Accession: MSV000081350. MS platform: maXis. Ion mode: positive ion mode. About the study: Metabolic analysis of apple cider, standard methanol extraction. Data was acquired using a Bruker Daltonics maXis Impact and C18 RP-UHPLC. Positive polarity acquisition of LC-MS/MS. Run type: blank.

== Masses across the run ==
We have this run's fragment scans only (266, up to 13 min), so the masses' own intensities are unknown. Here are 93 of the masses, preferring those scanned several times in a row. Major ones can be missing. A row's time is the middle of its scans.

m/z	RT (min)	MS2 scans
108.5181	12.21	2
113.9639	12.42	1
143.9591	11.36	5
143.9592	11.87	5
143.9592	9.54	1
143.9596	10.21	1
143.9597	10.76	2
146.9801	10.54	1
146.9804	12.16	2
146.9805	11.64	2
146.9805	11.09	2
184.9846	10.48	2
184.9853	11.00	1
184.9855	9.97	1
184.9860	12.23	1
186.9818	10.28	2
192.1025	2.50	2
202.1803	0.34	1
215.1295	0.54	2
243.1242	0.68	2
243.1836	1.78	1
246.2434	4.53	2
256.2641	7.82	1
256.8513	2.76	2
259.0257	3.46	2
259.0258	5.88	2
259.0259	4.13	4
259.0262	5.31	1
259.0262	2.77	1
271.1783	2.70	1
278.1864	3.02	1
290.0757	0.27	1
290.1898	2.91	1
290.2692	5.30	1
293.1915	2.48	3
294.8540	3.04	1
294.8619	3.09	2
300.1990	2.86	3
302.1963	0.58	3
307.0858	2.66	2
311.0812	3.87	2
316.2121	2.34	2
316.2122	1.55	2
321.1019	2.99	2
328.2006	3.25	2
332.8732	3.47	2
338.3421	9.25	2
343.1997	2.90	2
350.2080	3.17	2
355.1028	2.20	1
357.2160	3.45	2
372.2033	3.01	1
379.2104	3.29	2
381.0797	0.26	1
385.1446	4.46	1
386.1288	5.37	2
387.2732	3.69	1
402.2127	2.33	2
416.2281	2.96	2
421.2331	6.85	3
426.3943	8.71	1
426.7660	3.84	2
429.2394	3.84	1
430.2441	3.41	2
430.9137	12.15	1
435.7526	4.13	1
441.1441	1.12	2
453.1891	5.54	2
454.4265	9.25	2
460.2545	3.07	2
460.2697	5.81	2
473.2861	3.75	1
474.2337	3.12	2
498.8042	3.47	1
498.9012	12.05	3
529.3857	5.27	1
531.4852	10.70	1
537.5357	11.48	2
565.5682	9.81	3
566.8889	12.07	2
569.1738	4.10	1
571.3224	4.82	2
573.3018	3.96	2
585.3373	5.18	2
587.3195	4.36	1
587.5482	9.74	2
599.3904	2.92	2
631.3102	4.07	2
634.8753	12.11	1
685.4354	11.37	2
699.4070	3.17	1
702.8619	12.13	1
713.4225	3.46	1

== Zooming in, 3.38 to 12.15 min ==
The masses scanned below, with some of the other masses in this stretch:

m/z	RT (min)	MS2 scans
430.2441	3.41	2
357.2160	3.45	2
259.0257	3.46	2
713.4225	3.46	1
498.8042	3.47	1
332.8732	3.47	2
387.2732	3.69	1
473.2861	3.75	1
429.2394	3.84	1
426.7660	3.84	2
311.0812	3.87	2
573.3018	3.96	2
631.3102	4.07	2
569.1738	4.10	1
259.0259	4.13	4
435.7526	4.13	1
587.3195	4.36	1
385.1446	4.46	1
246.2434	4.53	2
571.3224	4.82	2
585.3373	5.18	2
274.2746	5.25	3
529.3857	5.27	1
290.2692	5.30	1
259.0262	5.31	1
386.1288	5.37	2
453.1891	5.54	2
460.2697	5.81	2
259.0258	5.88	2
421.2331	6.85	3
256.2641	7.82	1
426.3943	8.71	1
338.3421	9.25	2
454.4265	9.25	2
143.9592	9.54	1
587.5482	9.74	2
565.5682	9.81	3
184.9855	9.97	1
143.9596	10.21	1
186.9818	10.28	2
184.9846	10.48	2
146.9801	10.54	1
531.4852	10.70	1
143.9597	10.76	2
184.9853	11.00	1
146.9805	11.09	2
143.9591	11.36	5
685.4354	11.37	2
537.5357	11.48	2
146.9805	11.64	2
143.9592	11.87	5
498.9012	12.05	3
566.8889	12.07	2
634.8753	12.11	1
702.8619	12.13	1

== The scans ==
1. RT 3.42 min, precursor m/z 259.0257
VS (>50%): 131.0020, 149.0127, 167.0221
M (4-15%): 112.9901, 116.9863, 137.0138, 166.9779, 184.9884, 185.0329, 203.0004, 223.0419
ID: Likely metal adduct ion.

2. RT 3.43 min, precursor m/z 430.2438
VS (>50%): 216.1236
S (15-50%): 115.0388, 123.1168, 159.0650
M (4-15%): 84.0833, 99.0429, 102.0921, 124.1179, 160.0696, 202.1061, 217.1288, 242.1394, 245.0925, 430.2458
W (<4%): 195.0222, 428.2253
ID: [M+H]+ of C21H35NO8, probably COC(=O)CCC(=O)OCCN1C(C)(C)CC(OC(=O)CCC(=O)OC)CC1(C)C.
Candidates for C21H35NO8 [M+H]+, with the chance of each: COC(=O)CCC(=O)OCCN1C(C)(C)CC(OC(=O)CCC(=O)OC)CC1(C)C, p=0.78 | none of these, p=0.22
Annotated peaks: 102.0921: C5H12NO+ | 115.0388: C5H7O3+ from *C(=O)CCC(=O)OC | 123.1168: C9H15+ | 159.0650: C7H11O4+ from *CCOC(=O)CCC(=O)OC | 216.1236: C10H18NO4+ | 242.1394: C12H20NO4+ | 430.2458: C21H36NO8+ precursor

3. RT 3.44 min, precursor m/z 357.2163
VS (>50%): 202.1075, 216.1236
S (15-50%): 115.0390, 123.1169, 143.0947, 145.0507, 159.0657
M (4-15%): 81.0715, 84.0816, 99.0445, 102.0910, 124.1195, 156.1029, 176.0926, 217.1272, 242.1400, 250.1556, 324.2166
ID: Probably not a sample metabolite as such: magnesium adduct ion, MgC17H34N2O2Cl+.

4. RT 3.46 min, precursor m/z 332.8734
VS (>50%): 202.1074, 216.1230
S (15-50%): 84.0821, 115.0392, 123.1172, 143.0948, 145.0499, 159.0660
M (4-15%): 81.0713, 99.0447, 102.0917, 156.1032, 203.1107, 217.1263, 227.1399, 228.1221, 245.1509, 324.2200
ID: Small ions: 123.1172 C9H15+, 115.0392 C5H7O3+, 84.0821 C5H10N+. Possible markers: 84.0821 (lysine or pipecolate immonium).

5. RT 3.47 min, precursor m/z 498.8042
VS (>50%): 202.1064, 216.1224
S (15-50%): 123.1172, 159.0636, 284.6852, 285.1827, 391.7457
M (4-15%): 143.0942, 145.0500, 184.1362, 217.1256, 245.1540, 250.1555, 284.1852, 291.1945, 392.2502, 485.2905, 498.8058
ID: Small ions: 123.1172 C9H15+.

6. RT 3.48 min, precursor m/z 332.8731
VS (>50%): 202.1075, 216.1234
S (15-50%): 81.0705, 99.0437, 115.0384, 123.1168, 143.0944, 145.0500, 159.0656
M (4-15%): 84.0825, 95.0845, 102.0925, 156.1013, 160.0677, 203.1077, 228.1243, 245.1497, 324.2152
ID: Small ions: 123.1168 C9H15+, 102.0925 C5H12NO+, 81.0705 C6H9+.

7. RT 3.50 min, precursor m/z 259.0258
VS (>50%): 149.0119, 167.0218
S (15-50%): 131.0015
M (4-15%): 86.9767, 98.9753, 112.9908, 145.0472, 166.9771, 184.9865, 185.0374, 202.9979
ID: Likely metal adduct ion.

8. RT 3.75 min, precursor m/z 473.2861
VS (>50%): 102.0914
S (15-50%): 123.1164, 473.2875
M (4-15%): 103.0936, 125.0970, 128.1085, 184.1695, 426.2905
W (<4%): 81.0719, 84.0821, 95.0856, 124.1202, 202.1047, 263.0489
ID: Ion formula probably C23H41N2O8+.
Annotated peaks: 102.0914: C5H12NO+ | 123.1164: C9H15+ | 125.0970: C8H13O+ | 184.1695: C11H22NO+ | 473.2875: C23H41N2O8+ precursor

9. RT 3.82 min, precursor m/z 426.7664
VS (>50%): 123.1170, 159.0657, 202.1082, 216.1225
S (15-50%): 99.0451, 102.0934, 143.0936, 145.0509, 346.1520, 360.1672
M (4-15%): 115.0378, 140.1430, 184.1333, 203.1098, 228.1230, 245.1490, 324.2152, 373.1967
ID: Small ions: 140.1430 C9H18N+, 123.1170 C9H15+, 99.0451 C5H7O2+.

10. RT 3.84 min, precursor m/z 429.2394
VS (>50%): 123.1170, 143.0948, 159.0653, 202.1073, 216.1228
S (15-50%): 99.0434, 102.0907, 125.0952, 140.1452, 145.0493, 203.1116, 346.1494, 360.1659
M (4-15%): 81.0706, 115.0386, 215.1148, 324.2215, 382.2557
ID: Small ions: 123.1170 C9H15+, 81.0706 C6H9+.

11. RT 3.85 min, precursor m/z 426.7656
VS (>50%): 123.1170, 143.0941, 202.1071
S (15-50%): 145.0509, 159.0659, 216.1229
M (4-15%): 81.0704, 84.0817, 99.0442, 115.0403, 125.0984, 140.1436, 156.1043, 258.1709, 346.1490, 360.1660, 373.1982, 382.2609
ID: Small ions: 140.1436 C9H18N+, 123.1170 C9H15+, 84.0817 C5H10N+, 81.0704 C6H9+.

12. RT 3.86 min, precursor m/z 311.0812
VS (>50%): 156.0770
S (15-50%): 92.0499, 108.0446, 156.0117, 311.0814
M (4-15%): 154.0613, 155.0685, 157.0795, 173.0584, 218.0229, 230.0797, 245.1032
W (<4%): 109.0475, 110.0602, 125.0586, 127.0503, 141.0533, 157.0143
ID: [M+H]+ of C12H14N4O4S, probably Sulfadimethoxine, COc1cc(NS(=O)(=O)c2ccc(N)cc2)nc(OC)n1.
Candidates for C12H14N4O4S [M+H]+, with the chance of each: Sulfadimethoxine, COc1cc(NS(=O)(=O)c2ccc(N)cc2)nc(OC)n1, p=0.79 | sulphamoprine, COc1cc(OC)nc(NS(=O)(=O)c2ccc(N)cc2)n1, p=0.09 | Sulfadoxine, COc1ncnc(NS(=O)(=O)c2ccc(N)cc2)c1OC, p=0.05 | none of these, p=0.07
Annotated peaks: 92.0499: C6H6N+ from *c1ccc(N)cc1 | 108.0446: C6H6NO+ | 154.0613: C6H8N3O2+ from *Nc1cc(OC)nc(OC)n1 | 156.0117: C6H6NO2S+ from *S(=O)(=O)c1ccc(N)cc1 | 156.0770: C6H10N3O2+ from *Nc1cc(OC)nc(OC)n1 | 218.0229: C6H8N3O4S+ from *S(=O)(=O)Nc1cc(OC)nc(OC)n1 | 245.1032: C12H13N4O2+ loss of H2O2S | 311.0814: C12H15N4O4S+ precursor

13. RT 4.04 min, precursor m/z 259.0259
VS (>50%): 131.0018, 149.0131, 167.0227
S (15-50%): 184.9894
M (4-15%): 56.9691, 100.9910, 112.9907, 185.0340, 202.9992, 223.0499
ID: Likely metal adduct ion.

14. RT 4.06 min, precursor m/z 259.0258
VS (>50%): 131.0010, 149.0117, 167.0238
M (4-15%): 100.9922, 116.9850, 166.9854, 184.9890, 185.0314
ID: Likely metal adduct ion.

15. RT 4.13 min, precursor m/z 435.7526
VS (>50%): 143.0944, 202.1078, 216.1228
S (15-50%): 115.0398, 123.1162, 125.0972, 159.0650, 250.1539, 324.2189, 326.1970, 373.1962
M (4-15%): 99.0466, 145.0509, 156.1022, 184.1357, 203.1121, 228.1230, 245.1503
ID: Small ions: 125.0972 C8H13O+, 115.0398 C5H7O3+.

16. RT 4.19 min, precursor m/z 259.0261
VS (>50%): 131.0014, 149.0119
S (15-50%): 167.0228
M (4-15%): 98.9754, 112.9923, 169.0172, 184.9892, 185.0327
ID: Likely metal adduct ion.

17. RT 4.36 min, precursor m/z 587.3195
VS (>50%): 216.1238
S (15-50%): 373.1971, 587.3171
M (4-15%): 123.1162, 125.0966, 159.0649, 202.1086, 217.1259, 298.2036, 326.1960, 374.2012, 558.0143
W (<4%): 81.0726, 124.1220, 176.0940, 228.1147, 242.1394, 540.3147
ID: Ion formula probably C31H48NaO9+. This ion alone may not settle the call. Some main peaks are unassigned, so the spectrum may be mixed.

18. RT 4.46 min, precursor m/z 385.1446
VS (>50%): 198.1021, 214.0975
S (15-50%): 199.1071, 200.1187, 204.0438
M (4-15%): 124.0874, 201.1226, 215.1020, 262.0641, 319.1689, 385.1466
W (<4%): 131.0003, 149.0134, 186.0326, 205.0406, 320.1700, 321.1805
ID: Ion C18H21N6O2S+, likely [M+H]+ of C18H20N6O2S; structure open.

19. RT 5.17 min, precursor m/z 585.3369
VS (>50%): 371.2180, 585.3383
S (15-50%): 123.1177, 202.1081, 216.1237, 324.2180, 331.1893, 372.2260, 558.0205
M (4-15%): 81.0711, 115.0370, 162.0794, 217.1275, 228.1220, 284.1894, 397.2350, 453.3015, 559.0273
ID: Small ions: 123.1177 C9H15+, 81.0711 C6H9+.

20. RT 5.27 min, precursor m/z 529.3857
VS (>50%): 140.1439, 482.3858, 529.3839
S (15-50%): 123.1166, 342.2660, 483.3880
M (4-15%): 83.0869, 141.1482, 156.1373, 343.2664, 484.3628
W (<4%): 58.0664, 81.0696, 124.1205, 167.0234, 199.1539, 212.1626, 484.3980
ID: Ion formula probably C28H53N2O7+.
Annotated peaks: 58.0664: C3H8N+ | 81.0696: C6H9+ | 83.0869: C6H11+ | 123.1166: C9H15+ | 140.1439: C9H18N+ | 156.1373: C9H18NO+ | 342.2660: C19H36NO4+ | 484.3628: C27H50NO6+ loss of CH3NO | 529.3839: C28H53N2O7+ precursor

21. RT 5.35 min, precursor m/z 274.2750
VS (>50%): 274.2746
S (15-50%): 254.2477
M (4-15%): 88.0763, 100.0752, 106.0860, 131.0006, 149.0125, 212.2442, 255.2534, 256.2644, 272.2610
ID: Composition C16H36NO2+; not identified further.

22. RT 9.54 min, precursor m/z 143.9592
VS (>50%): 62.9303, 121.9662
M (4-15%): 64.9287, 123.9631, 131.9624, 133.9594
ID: Likely inorganic or metal-containing ion.

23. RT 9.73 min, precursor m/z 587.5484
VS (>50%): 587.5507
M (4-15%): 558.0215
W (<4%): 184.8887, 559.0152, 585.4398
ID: Composition C36H72N2NaO2+; not identified further. This ion alone may not settle the call.

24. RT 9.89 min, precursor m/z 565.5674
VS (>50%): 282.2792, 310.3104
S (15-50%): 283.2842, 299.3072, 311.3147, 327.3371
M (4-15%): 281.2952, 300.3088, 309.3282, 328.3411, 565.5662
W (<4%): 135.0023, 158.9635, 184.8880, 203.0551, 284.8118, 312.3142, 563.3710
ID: [M+H]+ of C36H72N2O2; probably N-[2-(hexadecanoylamino)ethyl]octadecanamide, CCCCCCCCCCCCCCCCCC(=O)NCCNC(=O)CCCCCCCCCCCCCCC or a near isomer. Class: Fatty Acyls.
Annotated peaks: 281.2952: C18H37N2+ | 282.2792: C18H36NO+ | 299.3072: C18H39N2O+ | 309.3282: C20H41N2+ | 310.3104: C20H40NO+ | 327.3371: C20H43N2O+ | 565.5662: C36H73N2O2+ precursor

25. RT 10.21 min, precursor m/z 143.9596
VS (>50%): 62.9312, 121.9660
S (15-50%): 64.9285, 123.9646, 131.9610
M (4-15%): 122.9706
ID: Likely inorganic or metal-containing ion.

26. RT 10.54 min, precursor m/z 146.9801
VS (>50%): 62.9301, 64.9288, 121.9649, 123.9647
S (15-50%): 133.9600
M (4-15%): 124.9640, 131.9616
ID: Likely inorganic or metal-containing ion.

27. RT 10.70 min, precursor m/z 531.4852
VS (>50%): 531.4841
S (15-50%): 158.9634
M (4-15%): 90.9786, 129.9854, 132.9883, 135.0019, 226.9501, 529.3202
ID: Composition C32H64N2NaO2+; not identified further. This ion alone may not settle the call.

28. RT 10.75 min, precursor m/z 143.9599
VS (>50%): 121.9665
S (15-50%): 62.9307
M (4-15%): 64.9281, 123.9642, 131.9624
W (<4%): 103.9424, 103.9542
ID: Likely inorganic or metal-containing ion.

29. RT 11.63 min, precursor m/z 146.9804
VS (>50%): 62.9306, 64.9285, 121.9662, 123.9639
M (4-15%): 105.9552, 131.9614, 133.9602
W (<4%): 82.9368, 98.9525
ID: Likely inorganic or metal-containing ion.

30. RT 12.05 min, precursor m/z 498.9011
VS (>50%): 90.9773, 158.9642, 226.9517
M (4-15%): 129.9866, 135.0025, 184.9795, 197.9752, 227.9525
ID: Likely salt cluster ion.

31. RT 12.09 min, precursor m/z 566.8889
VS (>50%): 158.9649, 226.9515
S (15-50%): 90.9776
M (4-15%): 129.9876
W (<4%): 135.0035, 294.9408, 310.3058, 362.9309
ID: Likely salt cluster ion.

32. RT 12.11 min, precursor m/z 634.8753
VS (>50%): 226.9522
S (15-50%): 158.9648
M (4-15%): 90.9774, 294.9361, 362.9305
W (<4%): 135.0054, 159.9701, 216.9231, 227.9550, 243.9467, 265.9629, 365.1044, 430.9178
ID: Likely salt cluster ion.

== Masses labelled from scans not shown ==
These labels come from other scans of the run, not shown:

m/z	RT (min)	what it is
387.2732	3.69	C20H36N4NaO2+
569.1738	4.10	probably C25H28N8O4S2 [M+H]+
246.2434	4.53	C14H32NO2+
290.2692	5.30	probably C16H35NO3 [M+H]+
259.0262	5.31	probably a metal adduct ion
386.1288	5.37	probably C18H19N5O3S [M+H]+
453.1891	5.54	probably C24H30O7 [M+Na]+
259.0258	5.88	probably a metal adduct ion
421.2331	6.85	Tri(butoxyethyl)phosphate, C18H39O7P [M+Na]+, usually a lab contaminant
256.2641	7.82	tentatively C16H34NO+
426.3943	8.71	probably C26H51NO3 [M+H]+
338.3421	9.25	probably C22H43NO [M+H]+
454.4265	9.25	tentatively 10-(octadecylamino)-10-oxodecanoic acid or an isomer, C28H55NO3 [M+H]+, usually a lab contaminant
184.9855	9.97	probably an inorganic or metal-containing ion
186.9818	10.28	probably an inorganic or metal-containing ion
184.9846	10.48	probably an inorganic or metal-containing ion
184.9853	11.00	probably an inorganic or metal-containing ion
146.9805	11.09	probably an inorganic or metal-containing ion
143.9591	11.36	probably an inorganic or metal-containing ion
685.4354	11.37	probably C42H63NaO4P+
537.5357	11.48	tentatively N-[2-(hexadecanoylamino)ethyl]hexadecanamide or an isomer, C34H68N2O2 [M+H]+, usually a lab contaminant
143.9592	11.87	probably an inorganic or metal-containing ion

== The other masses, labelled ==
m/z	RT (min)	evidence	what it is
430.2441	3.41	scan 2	likely COC(=O)CCC(=O)OCCN1C(C)(C)CC(OC(=O)CCC(=O)OC)CC1(C)C, C21H35NO8 [M+H]+, usually a lab contaminant
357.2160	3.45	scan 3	probably a magnesium adduct ion
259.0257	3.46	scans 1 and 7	probably a metal adduct ion
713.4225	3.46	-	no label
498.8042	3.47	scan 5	no label
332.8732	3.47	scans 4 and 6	no label
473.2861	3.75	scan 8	tentatively C23H41N2O8+
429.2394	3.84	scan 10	no label
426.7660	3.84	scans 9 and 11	no label
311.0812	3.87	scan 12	likely Sulfadimethoxine, C12H14N4O4S [M+H]+, often an added standard
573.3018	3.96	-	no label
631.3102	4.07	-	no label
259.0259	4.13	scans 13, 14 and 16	probably a metal adduct ion
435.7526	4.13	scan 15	no label
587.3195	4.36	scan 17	tentatively C31H48NaO9+ (the spectrum may be mixed)
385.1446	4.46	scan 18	probably C18H20N6O2S [M+H]+
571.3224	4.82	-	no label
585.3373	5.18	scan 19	no label
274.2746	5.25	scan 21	probably C16H36NO2+
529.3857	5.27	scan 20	tentatively C28H53N2O7+
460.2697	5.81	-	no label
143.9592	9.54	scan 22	probably an inorganic or metal-containing ion
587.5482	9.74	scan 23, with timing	probably [M+Na]+ of the molecule that gives 565.5682 (likely N-[2-(hexadecanoylamino)ethyl]octadecanamide or an isomer), usually a lab contaminant
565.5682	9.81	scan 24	likely N-[2-(hexadecanoylamino)ethyl]octadecanamide or an isomer, C36H72N2O2 [M+H]+, usually a lab contaminant
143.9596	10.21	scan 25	probably an inorganic or metal-containing ion
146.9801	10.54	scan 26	probably an inorganic or metal-containing ion
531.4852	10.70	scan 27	probably C32H64N2NaO2+
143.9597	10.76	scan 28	probably an inorganic or metal-containing ion
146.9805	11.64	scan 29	probably an inorganic or metal-containing ion
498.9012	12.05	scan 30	probably a salt cluster ion
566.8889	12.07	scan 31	probably a salt cluster ion
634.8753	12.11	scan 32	probably a salt cluster ion
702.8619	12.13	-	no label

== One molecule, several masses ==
- At 9.81 min, 2 masses probably come from one molecule, likely N-[2-(hexadecanoylamino)ethyl]octadecanamide or an isomer (C36H72N2O2), usually a lab contaminant: 565.5682 [M+H]+ and 587.5482 [M+Na]+.